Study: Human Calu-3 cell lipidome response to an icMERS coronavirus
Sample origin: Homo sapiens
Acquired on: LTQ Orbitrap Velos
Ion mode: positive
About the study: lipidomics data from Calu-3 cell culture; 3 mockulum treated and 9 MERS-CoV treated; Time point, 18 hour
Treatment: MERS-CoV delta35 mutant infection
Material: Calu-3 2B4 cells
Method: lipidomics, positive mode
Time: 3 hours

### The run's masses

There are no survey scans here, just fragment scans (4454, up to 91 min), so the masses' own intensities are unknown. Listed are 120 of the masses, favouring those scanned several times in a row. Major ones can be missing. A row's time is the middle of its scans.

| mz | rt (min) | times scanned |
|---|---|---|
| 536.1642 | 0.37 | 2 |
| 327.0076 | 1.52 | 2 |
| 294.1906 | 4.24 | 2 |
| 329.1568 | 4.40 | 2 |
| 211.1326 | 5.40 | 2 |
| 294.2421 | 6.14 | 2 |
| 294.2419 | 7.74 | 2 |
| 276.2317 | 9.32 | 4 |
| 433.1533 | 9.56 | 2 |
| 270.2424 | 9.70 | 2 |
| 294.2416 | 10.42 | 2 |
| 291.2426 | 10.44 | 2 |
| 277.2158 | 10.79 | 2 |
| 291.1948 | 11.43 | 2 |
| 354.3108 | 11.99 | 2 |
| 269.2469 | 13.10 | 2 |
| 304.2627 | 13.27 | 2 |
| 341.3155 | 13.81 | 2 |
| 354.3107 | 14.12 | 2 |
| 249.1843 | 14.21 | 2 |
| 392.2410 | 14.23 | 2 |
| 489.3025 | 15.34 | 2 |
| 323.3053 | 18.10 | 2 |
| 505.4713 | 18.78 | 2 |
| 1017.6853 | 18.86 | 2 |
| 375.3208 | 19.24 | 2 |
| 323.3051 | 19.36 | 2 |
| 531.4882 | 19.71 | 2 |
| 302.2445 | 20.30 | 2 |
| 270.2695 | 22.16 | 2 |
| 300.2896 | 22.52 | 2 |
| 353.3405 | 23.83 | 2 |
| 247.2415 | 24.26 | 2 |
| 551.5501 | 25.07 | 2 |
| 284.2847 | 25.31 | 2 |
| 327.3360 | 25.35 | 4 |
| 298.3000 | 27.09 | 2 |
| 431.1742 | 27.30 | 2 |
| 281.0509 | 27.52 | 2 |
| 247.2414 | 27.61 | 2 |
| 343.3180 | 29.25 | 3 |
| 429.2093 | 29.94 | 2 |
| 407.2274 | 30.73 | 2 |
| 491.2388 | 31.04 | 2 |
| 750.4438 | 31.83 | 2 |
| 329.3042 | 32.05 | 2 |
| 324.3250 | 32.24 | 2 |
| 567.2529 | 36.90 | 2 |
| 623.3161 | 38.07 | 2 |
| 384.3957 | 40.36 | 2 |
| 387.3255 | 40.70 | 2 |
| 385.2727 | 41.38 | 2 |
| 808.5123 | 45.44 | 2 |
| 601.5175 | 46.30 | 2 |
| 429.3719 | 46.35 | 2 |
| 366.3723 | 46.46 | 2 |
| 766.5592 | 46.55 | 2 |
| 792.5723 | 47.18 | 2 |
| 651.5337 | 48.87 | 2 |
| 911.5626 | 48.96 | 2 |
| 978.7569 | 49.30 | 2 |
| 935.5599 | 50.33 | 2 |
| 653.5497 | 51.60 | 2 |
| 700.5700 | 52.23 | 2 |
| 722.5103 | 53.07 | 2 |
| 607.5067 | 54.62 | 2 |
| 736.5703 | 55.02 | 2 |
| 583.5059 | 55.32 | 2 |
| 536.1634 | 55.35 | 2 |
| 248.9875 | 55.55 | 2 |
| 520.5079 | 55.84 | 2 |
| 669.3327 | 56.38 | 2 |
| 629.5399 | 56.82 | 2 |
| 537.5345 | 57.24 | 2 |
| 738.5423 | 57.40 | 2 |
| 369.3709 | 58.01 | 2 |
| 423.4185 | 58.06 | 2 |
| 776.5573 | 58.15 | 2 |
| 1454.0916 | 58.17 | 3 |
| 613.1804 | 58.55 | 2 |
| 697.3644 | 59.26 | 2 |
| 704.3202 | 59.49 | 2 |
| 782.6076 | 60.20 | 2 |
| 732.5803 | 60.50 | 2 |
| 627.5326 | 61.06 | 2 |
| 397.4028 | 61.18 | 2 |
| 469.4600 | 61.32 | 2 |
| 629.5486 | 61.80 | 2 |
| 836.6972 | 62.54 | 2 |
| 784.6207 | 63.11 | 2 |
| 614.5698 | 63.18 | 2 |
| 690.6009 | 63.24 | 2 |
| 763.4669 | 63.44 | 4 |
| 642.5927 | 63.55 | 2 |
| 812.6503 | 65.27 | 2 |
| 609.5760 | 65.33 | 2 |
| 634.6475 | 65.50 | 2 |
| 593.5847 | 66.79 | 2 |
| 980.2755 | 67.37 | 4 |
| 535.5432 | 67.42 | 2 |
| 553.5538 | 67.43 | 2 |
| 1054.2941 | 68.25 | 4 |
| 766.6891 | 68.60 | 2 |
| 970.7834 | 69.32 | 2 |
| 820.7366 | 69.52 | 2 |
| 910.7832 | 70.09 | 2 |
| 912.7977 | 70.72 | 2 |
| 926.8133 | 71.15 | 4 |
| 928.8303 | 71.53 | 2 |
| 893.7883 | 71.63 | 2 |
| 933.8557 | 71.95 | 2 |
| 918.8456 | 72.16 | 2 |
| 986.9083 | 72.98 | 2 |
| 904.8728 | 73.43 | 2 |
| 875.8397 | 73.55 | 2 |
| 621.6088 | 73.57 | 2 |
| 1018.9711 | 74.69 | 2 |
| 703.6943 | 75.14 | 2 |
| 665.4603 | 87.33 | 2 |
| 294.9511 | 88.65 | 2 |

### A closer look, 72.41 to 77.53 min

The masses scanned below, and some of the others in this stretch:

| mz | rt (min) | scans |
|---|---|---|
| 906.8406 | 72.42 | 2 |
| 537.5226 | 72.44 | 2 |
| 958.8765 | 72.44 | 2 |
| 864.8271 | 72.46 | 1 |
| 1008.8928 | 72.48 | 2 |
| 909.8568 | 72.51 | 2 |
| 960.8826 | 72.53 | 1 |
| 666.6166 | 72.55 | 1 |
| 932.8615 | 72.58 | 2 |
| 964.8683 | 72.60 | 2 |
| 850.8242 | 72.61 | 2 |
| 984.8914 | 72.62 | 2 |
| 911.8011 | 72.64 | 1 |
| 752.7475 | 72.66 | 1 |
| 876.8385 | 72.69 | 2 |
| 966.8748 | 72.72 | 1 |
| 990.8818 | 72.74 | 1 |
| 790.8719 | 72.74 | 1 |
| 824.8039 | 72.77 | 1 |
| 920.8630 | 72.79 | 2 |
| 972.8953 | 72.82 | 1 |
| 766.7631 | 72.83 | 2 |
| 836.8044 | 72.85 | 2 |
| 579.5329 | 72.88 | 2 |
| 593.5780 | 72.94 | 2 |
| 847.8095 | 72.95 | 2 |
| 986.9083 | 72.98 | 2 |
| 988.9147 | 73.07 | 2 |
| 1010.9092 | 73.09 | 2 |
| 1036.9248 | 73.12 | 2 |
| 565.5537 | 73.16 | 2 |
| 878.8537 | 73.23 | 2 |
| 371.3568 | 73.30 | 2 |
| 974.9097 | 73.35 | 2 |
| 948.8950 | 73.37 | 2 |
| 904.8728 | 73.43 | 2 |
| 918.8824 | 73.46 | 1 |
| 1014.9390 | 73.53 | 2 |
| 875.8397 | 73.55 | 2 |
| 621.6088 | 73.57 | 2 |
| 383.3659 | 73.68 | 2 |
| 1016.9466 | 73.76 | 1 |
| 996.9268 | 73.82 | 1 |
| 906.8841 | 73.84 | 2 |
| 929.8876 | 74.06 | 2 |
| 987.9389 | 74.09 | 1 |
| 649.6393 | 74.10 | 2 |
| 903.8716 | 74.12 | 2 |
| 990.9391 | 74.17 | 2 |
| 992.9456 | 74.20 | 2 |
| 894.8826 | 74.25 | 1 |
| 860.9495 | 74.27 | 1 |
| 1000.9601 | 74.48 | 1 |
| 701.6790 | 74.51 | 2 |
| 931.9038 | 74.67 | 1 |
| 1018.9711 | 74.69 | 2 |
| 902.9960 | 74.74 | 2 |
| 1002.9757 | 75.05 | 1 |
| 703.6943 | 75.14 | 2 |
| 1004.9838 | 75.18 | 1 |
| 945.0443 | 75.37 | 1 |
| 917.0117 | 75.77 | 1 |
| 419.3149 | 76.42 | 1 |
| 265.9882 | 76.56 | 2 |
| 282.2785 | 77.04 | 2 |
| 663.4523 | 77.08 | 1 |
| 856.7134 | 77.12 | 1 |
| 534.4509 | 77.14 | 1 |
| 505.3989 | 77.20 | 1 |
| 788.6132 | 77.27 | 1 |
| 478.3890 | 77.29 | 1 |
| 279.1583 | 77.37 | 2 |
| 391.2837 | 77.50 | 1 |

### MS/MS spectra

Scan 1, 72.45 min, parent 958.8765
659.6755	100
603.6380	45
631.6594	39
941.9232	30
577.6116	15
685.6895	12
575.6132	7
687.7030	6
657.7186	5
Ion formula probably C61H116NO6+. This scan alone may not settle the call.

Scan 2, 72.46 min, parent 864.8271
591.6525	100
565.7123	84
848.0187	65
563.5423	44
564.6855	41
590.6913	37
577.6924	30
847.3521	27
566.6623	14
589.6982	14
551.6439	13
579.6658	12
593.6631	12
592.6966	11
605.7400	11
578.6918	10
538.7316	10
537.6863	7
Ion formula probably C55H108NO5+. What was isolated is the M+2 isotope of that ion.

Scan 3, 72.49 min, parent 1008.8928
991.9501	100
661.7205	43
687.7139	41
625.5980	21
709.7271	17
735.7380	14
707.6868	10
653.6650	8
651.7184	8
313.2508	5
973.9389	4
Ion formula probably C65H118NO6+.

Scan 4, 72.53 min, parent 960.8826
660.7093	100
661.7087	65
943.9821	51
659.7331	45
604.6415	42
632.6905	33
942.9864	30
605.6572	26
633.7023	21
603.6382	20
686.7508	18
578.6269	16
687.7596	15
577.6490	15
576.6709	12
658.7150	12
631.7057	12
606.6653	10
The ion is C61H116NO6+. What was isolated is the M+2 isotope of that ion.

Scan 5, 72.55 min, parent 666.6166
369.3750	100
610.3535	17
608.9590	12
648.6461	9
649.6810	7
Ion formula probably C45H80NO2+. This scan alone may not settle the call.

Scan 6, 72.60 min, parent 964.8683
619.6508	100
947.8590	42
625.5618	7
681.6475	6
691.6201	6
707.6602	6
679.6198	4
Ion formula probably C63H114NO5+. This scan alone may not settle the call.

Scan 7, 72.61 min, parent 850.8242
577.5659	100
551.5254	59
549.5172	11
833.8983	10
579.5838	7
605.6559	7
Ion formula probably C54H108NO5+. This scan alone may not settle the call.

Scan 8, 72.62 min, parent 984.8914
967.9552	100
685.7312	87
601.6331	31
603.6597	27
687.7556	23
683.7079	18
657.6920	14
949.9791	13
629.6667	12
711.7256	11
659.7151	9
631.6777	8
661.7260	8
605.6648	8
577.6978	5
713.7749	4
Ion formula probably C63H118NO6+.

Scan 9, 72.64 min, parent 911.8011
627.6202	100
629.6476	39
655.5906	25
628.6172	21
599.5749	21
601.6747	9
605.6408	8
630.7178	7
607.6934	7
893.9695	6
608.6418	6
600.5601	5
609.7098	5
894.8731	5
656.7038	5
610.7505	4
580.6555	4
The ion is C57H108NaO6+. This scan alone may not settle the call.

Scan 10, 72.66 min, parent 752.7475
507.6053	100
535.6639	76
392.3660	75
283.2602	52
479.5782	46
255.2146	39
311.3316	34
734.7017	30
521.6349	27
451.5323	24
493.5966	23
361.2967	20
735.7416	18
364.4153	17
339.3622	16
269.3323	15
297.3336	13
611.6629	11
Ion formula probably C48H98NO4+. This scan alone may not settle the call.

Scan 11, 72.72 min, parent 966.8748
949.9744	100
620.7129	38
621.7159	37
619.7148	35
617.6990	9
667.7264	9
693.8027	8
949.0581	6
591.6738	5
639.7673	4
Ion formula probably C63H114NO5+. What was isolated is the M+2 isotope of that ion.

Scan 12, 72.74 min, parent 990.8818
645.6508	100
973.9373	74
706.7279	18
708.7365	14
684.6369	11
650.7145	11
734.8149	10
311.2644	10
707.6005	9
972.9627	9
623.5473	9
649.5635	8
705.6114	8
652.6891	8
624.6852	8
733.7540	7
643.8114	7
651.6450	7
Ion formula probably C65H116NO5+. This scan alone may not settle the call.

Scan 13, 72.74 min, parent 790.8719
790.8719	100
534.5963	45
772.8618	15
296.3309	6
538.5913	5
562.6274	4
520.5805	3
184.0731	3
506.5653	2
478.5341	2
Tentatively N,N-dioctadecyloctadecan-1-amine oxide, CCCCCCCCCCCCCCCCCC[N+]([O-])(CCCCCCCCCCCCCCCCCC)CCCCCCCCCCCCCCCCCC or a related isomer (C54H111NO, [M+H]+). Confidence 0.59.
Assigned peaks: 790.8719 = C54H112NO+ (precursor); 772.8618 = C54H110N+; 562.6274 = C39H80N+; 538.5913 = C36H76NO+; 534.5963 = C37H76N+; 520.5805 = C36H74N+; 506.5653 = C35H72N+; 478.5341 = C33H68N+; 296.3309 = C20H42N+

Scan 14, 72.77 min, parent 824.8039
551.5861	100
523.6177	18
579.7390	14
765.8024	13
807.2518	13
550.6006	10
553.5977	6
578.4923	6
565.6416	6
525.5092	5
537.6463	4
Ion formula probably C52H106NO5+.

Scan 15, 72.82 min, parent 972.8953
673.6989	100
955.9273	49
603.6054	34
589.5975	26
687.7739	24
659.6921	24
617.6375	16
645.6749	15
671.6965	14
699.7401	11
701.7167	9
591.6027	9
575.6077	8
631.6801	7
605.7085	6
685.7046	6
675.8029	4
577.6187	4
Ion formula probably C62H118NO6+. This scan alone may not settle the call.

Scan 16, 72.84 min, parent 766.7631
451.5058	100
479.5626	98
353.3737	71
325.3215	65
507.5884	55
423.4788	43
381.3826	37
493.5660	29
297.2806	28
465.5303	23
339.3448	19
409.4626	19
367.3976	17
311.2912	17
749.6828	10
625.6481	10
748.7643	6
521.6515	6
Ion formula probably C49H100NO4+.

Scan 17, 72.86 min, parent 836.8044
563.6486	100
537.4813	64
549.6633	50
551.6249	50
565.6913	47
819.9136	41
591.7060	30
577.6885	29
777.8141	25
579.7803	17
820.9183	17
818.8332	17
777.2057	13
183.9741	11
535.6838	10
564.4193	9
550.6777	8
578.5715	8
Ion formula probably C53H106NO5+.

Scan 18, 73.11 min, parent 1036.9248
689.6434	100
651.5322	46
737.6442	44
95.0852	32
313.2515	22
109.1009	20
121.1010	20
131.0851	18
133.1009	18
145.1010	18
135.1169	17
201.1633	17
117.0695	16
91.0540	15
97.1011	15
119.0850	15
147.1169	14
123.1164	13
Ion formula probably C67H122NO6+.
Assigned peaks: 737.6442 = C49H85O4+; 689.6434 = C45H85O4+; 651.5322 = C43H71O4+; 313.2515 = C22H33O+; 201.1633 = C15H21+; 147.1169 = C11H15+; 145.1010 = C11H13+; 135.1169 = C10H15+; 133.1009 = C10H13+; 131.0851 = C10H11+; 123.1164 = C9H15+; 121.1010 = C9H13+; 119.0850 = C9H11+; 117.0695 = C9H9+; 109.1009 = C8H13+; 97.1011 = C7H13+; 95.0852 = C7H11+; 91.0540 = C7H7+

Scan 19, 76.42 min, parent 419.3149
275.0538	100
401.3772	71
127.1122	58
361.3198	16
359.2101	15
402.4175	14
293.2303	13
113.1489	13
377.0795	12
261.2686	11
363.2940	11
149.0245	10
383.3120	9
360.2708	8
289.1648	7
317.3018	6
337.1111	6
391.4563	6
Ion formula probably C26H43O4+. Some main peaks are unassigned, so the spectrum may be mixed.

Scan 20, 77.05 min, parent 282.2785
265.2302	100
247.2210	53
Ion formula probably C18H36NO+. This scan alone may not settle the call. Some main peaks are unassigned, so the spectrum may be mixed.

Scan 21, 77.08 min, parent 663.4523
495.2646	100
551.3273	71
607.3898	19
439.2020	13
Tentatively Tris(2,4-di-tert-butylphenyl)phosphate, CC(C)(C)c1ccc(OP(=O)(Oc2ccc(C(C)(C)C)cc2C(C)(C)C)Oc2ccc(C(C)(C)C)cc2C(C)(C)C)c(C(C)(C)C)c1 (C42H63O4P, [M+H]+). Confidence 0.54. Likely class: Organic phosphoric acids and derivatives.
Possible structures for C42H63O4P [M+H]+ (probability): Tris(2,4-di-tert-butylphenyl)phosphate, CC(C)(C)c1ccc(OP(=O)(Oc2ccc(C(C)(C)C)cc2C(C)(C)C)Oc2ccc(C(C)(C)C)cc2C(C)(C)C)c(C(C)(C)C)c1 0.54; tris(3,5-ditert-butylphenyl) phosphate, CC(C)(C)c1cc(OP(=O)(Oc2cc(C(C)(C)C)cc(C(C)(C)C)c2)Oc2cc(C(C)(C)C)cc(C(C)(C)C)c2)cc(C(C)(C)C)c1 0.04; none of these 0.42
Assigned peaks: 607.3898 = C38H56O4P+; 551.3273 = C34H48O4P+; 495.2646 = C30H40O4P+; 439.2020 = C26H32O4P+

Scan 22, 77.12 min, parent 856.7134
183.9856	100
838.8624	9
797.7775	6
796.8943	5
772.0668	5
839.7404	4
Ion formula probably C50H99NO7P+. This scan alone may not settle the call. Some main peaks are unassigned, so the spectrum may be mixed.

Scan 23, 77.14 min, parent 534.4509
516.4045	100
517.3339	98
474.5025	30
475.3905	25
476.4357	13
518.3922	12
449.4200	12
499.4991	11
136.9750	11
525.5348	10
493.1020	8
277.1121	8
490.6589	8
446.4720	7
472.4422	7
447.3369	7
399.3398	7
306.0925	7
Ion formula probably C33H60NO4+. Some main peaks are unassigned, so the spectrum may be mixed.

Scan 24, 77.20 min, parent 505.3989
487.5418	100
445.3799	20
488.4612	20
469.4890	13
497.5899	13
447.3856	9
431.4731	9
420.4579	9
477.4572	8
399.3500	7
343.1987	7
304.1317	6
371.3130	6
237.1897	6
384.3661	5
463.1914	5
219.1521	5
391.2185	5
Ion formula probably C30H53N2O4+. This scan alone may not settle the call.

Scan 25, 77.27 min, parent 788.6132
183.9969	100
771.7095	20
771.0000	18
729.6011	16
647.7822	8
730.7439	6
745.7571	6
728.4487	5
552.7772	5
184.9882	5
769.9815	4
Ion formula probably C44H87NO8P+. This scan alone may not settle the call. Some main peaks are unassigned, so the spectrum may be mixed.

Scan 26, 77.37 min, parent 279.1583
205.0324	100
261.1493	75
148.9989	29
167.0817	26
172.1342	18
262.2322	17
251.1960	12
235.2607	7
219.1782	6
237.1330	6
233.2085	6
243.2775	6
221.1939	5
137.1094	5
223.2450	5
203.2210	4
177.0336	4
Ion formula probably C16H23O4+. Some main peaks are unassigned, so the spectrum may be mixed.

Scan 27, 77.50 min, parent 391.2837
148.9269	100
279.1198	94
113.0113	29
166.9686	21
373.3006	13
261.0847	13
Ion formula probably C24H39O4+. This scan alone may not settle the call. Some main peaks are unassigned, so the spectrum may be mixed.

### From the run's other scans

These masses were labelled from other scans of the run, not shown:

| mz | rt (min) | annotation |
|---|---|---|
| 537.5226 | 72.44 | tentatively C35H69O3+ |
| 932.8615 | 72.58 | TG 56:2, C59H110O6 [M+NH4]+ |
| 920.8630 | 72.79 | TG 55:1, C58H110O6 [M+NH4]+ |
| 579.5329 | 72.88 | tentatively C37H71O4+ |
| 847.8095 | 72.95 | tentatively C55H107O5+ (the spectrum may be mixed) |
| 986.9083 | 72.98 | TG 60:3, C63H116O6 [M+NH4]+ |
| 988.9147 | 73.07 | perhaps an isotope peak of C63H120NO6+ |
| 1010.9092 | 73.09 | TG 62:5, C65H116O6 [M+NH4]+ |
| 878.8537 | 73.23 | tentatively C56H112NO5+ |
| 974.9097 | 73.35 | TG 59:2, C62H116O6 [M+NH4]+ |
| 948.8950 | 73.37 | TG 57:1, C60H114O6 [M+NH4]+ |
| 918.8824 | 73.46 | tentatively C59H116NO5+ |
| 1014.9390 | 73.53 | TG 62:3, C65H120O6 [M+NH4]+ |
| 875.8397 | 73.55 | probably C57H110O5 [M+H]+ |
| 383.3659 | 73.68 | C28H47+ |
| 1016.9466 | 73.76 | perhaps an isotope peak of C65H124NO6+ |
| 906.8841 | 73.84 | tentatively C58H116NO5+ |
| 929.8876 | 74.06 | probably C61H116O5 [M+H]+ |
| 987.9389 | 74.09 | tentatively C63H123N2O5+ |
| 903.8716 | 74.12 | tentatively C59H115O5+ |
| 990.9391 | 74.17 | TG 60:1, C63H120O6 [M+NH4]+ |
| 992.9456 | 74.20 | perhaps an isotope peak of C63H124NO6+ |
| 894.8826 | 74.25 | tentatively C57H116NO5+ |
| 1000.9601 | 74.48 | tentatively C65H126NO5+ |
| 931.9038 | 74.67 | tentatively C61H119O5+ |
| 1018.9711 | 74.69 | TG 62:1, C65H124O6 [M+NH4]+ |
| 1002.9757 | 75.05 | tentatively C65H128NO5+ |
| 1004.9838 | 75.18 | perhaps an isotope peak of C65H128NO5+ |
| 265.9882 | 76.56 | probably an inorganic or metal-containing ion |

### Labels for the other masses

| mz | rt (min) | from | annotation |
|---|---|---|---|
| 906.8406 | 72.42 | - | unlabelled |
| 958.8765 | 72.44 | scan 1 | tentatively C61H116NO6+ |
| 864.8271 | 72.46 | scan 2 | perhaps an isotope peak of C55H108NO5+ |
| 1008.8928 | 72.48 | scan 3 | tentatively C65H118NO6+ |
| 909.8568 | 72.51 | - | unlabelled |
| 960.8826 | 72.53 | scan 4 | perhaps an isotope peak of C61H116NO6+ |
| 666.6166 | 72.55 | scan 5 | tentatively C45H80NO2+ |
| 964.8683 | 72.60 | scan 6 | tentatively C63H114NO5+ |
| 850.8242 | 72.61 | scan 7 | tentatively C54H108NO5+ |
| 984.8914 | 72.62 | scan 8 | tentatively C63H118NO6+ |
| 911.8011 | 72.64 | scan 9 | probably C57H108NaO6+ |
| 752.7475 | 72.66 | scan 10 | tentatively C48H98NO4+ |
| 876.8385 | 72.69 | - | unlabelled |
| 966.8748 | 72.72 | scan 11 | perhaps an isotope peak of C63H114NO5+ |
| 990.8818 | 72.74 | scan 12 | tentatively C65H116NO5+ |
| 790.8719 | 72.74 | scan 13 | tentatively N,N-dioctadecyloctadecan-1-amine oxide or an isomer, C54H111NO [M+H]+, usually a lab contaminant |
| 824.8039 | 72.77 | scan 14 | tentatively C52H106NO5+ |
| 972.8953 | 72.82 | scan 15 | tentatively C62H118NO6+ |
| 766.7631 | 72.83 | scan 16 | tentatively C49H100NO4+ |
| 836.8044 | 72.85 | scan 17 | tentatively C53H106NO5+ |
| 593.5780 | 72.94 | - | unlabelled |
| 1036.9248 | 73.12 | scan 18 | tentatively C67H122NO6+ |
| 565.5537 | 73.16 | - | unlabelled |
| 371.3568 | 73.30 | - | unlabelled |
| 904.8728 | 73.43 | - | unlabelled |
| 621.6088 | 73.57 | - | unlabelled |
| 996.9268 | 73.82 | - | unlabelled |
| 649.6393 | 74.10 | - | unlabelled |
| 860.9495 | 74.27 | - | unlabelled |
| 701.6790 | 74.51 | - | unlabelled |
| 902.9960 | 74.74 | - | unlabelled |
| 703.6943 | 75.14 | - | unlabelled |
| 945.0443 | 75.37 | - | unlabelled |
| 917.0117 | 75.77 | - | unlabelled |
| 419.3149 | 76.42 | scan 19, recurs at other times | tentatively C26H43O4+ (the spectrum may be mixed) (perhaps background, or a peak's tail) |
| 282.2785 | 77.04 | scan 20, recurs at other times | tentatively C18H36NO+ (the spectrum may be mixed) (perhaps background, or a peak's tail) |
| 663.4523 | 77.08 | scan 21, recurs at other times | tentatively Tris(2,4-di-tert-butylphenyl)phosphate, C42H63O4P [M+H]+, usually a lab contaminant (perhaps background, or a peak's tail) |
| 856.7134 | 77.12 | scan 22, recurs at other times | tentatively C50H99NO7P+ (the spectrum may be mixed) (perhaps background, or a peak's tail) |
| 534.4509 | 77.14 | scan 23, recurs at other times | tentatively C33H60NO4+ (the spectrum may be mixed) (perhaps background, or a peak's tail) |
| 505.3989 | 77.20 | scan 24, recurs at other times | tentatively C30H53N2O4+ (perhaps background, or a peak's tail) |
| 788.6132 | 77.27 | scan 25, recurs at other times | tentatively C44H87NO8P+ (the spectrum may be mixed) (perhaps background, or a peak's tail) |
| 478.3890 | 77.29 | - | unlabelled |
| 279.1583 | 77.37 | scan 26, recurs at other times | tentatively C16H23O4+ (the spectrum may be mixed) (perhaps background, or a peak's tail) |
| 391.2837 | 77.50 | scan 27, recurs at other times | tentatively C24H39O4+ (the spectrum may be mixed) (perhaps background, or a peak's tail) |